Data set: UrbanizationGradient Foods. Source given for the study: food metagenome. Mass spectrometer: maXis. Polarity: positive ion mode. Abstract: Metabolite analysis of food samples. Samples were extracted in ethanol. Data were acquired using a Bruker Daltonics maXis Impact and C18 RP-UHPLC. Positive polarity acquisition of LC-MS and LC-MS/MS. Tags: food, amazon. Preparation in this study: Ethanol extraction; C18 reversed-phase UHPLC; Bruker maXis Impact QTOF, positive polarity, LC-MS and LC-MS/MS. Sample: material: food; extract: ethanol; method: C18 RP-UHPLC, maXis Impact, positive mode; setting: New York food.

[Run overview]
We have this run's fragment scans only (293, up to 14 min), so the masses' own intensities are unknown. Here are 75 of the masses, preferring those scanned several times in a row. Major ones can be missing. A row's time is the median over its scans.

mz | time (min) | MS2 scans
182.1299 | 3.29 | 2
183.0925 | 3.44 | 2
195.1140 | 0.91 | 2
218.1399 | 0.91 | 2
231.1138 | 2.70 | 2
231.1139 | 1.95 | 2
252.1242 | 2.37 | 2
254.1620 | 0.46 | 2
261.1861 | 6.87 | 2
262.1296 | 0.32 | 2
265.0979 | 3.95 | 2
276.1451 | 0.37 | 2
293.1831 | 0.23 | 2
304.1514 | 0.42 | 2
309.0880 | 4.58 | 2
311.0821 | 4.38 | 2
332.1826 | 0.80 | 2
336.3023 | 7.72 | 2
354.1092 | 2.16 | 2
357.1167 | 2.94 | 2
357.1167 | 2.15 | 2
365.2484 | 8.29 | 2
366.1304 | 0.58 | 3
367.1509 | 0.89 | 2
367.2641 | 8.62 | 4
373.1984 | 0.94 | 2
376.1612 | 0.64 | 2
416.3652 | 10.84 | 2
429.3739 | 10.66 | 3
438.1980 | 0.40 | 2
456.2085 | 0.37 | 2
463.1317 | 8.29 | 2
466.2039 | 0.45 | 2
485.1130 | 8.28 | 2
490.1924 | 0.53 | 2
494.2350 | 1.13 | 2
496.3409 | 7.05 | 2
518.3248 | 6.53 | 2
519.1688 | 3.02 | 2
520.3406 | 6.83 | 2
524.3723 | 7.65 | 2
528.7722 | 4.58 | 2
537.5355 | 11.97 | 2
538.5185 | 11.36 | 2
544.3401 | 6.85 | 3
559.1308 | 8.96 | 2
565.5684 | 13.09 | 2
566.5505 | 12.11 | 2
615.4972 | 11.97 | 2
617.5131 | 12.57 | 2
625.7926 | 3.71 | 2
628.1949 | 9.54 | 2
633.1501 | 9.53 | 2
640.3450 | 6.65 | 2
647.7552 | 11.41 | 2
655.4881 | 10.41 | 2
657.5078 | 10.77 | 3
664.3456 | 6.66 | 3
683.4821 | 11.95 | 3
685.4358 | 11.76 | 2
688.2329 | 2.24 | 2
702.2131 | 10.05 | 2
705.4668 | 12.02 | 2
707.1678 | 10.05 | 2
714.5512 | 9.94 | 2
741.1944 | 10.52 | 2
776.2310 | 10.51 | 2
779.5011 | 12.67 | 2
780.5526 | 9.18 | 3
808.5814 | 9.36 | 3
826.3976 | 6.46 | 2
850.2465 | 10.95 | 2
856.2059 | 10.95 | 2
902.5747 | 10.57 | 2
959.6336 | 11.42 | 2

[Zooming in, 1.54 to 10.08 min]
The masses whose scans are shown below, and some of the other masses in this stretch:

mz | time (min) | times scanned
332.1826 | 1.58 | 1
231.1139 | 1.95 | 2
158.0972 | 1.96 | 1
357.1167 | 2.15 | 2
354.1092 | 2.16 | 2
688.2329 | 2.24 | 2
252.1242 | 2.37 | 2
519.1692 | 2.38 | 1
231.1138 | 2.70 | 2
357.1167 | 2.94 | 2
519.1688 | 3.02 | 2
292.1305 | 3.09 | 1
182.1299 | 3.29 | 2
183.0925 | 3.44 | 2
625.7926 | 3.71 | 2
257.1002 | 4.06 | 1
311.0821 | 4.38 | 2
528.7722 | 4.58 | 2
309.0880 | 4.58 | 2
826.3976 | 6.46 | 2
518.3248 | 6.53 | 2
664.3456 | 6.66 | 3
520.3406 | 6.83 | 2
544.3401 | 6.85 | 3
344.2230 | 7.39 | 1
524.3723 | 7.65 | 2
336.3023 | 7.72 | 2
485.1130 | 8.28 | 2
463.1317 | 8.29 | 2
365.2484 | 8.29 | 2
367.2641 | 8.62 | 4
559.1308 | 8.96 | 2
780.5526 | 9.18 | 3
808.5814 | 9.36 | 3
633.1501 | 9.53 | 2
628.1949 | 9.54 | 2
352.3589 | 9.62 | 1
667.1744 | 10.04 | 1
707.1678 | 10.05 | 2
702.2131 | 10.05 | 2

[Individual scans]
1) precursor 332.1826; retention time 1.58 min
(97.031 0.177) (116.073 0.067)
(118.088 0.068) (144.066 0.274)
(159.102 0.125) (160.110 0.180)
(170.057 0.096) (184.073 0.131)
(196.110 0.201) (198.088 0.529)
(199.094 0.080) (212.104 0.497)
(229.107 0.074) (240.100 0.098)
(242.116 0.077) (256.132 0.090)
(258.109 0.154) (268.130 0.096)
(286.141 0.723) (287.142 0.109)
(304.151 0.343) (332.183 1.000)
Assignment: Ion formula probably C14H26N3O6+.
Annotated peaks: 332.183 C14H26N3O6+ (precursor) | 304.151 C12H22N3O6+ (loss of C2H4) | 286.141 C12H20N3O5+ (loss of C2H6O) | 268.130 C12H18N3O4+ | 258.109 C10H16N3O5+ (loss of C4H10O) | 256.132 C11H18N3O4+ (loss of C3H8O2) | 242.116 C10H16N3O4+ (loss of C4H10O2) | 240.100 C12H16O5+• | 229.107 C9H15N3O4+• | 212.104 C9H14N3O3+ | 198.088 C8H12N3O3+ | 196.110 C9H14N3O2+ | 170.057 C6H8N3O3+ | 160.110 C6H14N3O2+ | 159.102 C8H15O3+ | 144.066 C6H10NO3+ | 118.088 C5H12NO2+

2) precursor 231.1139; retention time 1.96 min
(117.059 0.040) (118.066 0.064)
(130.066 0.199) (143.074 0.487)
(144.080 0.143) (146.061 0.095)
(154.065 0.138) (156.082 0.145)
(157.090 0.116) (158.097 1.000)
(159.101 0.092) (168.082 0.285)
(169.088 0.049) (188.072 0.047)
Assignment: Tetrahydroharman-3-carboxylic acid, C13H14N2O2, [M+H]+, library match (level 2). SMILES C1(C(=O)O)Cc2c([nH]c3ccccc23)C(C)N1 A positional isomer or stereoisomer could give the same spectrum. Compound class: Alkaloids and derivatives > Harmala alkaloids.
Annotated peaks: 188.072 C11H10NO2+ (loss of C2H5N) | 168.082 C12H10N+ (loss of CH5NO2) | 158.097 C11H12N+ (loss of C2H3NO2) | 157.090 C11H11N+• | 156.082 C11H10N+ (loss of C2H5NO2) | 154.065 C11H8N+ (loss of C2H7NO2) | 146.061 C9H8NO+ (loss of C4H7NO) | 143.074 C10H9N+• | 130.066 C9H8N+ indolylmethyl (quinolinium) | 118.066 C8H8N+

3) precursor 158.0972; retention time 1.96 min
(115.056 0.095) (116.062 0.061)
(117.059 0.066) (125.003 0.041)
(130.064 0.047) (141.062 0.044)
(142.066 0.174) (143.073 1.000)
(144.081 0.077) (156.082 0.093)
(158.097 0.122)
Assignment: The ion is C11H12N+. May be an in-source fragment.
Annotated peaks: 158.097 C11H12N+ (precursor) | 143.073 C10H9N+• | 142.066 C10H8N+ (loss of CH4) | 115.056 C9H7+ (loss of C2H5N)

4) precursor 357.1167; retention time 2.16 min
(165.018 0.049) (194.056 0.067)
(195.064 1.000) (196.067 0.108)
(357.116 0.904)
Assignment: Likely formula C14H22O9 ([M+Na]+, ion C14H22NaO9+).
Annotated peaks: 357.116 C14H22NaO9+ (precursor) | 195.064 C8H12NaO4+ | 165.018 C6H6NaO4+

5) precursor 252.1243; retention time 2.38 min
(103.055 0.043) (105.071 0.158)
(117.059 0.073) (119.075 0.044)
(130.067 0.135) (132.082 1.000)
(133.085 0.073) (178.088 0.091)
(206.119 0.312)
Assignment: Likely formula C13H17NO4 ([M+H]+, ion C13H18NO4+). Class: Carboxylic acids and derivatives.
Candidates for C13H17NO4 [M+H]+, with the chance of each: 21% 2-[(2-ethoxy-2-oxoethyl)amino]-3-phenylpropanoic acid, CCOC(=O)CNC(Cc1ccccc1)C(=O)O | 79% other
Annotated peaks: 206.119 C12H16NO2+ (loss of CH2O2) | 178.088 C10H12NO2+ (loss of C3H6O2) | 132.082 C9H10N+ | 130.067 C9H8N+ | 105.071 C8H9+ | 103.055 C8H7+

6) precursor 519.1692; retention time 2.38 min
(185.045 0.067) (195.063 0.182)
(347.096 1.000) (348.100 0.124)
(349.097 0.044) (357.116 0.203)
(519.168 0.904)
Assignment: Losses from the precursor: C6H10O5 to 357.116, C12H20O10 to 195.063. No confident formula. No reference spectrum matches.

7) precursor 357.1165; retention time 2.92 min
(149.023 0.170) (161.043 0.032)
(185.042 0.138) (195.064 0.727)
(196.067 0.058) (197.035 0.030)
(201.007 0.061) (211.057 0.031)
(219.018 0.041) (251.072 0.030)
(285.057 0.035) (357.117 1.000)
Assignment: Likely formula C14H22O9 ([M+Na]+, ion C14H22NaO9+). This scan alone may not settle the call.
Annotated peaks: 357.117 C14H22NaO9+ (precursor) | 195.064 C8H12NaO4+ | 161.043 C4H10NaO5+ | 149.023 C8H5O3+

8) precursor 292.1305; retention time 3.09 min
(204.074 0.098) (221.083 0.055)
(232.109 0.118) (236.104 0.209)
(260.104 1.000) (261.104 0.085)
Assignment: Losses from the precursor: CH4O to 260.104. Formula candidates: C14H18N3O4+, score 0.81. If right, neutral C14H17N3O4, [M+H]+. Assuming C14H18N3O4+: fragments: 260.104 C13H14N3O3+, 236.104 C11H14N3O3+, 232.109 C12H14N3O2+, 221.083 C12H13O4+. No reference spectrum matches.

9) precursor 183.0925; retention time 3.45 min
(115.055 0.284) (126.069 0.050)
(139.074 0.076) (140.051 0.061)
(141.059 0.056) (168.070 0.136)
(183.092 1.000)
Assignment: Tentatively Harman, Cc1nccc2c1[nH]c1ccccc12 (C12H10N2, [M+H]+).
Candidates for C12H10N2 [M+H]+, with the chance of each: 55% Harman, Cc1nccc2c1[nH]c1ccccc12 | 45% other
Annotated peaks: 183.092 C12H11N2+ (precursor) | 168.070 C11H8N2+• | 140.051 C10H6N+ (loss of C2H5N) | 115.055 C9H7+ (loss of C3H4N2)

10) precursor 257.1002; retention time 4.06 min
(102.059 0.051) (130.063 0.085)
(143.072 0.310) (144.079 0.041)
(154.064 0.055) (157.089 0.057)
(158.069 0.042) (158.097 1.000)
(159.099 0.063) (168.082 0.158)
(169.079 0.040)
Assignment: Small ions: 143.072 C7H11O3+. No confident formula. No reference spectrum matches.

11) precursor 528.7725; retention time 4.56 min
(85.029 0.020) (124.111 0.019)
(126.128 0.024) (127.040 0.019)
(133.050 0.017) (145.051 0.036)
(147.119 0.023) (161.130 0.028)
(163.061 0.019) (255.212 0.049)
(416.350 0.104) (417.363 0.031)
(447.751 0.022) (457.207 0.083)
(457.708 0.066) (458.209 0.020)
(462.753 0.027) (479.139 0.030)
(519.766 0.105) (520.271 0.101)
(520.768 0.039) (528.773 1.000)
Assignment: Small ions: 126.128 C8H16N+, 85.029 C4H5O2+. No confident formula. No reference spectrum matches.

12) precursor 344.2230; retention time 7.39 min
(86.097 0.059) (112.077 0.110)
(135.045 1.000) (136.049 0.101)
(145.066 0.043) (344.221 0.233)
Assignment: [M+H]+ of C21H29NO3, probably Piperolein B, O=C(CCCCCCC=Cc1ccc2c(c1)OCO2)N1CCCCC1. Class: Benzodioxoles.
Candidates for C21H29NO3 [M+H]+, with the chance of each: 81% Piperolein B, O=C(CCCCCCC=Cc1ccc2c(c1)OCO2)N1CCCCC1 | 19% other
Annotated peaks: 344.221 C21H30NO3+ (precursor) | 145.066 C10H9O+ | 135.045 C8H7O2+ | 112.077 C6H10NO+ (*C(=O)N1CCCCC1) | 86.097 C5H12N+ (*N1CCCCC1)

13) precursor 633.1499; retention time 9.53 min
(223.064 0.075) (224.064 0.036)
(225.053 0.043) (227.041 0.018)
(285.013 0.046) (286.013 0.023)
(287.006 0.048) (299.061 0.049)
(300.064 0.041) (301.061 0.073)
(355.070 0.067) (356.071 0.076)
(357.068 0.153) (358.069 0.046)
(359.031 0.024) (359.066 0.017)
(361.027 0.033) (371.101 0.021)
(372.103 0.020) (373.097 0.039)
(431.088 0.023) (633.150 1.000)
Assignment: No confident formula. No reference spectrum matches.

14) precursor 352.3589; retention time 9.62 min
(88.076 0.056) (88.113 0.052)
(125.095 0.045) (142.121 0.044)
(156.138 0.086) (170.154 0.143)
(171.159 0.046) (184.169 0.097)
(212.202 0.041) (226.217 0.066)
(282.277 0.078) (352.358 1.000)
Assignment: [M+H]+ of C23H45NO; probably amylamine-C18:1, CCCCCCCCC=CCCCCCCCC(=O)NCCCCC or a near isomer.

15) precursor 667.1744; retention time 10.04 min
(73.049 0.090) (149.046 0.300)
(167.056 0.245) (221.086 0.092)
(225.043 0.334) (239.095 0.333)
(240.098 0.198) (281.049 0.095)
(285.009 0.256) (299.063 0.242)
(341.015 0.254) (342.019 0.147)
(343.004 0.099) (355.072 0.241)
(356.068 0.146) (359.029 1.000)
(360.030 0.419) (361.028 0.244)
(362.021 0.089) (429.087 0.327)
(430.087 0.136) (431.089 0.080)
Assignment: Likely siloxane background ion.

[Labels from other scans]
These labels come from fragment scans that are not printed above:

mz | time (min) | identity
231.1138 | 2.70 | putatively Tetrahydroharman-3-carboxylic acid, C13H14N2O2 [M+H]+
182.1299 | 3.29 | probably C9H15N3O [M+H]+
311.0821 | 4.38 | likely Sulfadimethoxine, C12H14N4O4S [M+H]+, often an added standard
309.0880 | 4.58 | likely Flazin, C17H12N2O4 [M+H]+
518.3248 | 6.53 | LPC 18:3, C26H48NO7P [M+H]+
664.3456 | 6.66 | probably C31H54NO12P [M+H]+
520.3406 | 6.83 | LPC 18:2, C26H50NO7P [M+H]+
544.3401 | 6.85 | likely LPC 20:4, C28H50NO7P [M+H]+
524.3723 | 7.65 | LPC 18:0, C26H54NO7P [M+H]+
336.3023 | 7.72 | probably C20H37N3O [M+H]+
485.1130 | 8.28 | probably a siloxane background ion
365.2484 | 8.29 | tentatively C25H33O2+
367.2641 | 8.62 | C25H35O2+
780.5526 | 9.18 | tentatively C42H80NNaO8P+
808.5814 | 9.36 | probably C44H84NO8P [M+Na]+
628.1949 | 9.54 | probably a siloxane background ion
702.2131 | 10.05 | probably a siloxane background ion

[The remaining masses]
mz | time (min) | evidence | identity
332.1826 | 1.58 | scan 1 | tentatively C14H26N3O6+
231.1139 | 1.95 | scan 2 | putatively Tetrahydroharman-3-carboxylic acid, C13H14N2O2 [M+H]+
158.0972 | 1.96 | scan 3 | C11H12N+
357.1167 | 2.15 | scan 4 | probably C14H22O9 [M+Na]+
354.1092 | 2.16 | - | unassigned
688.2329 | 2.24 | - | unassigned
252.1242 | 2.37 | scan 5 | probably C13H17NO4 [M+H]+
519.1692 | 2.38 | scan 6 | unassigned
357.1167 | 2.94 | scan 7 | probably C14H22O9 [M+Na]+
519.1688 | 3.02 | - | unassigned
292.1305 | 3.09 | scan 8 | unassigned
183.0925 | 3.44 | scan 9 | tentatively Harman, C12H10N2 [M+H]+
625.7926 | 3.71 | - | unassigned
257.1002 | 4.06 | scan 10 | unassigned
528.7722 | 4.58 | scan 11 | unassigned
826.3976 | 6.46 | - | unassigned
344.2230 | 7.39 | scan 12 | likely Piperolein B, C21H29NO3 [M+H]+
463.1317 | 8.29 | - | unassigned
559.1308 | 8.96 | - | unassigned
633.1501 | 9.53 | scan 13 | unassigned
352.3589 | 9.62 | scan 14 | likely amylamine-C18:1 or an isomer, C23H45NO [M+H]+, usually a lab contaminant
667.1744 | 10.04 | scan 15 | probably a siloxane background ion
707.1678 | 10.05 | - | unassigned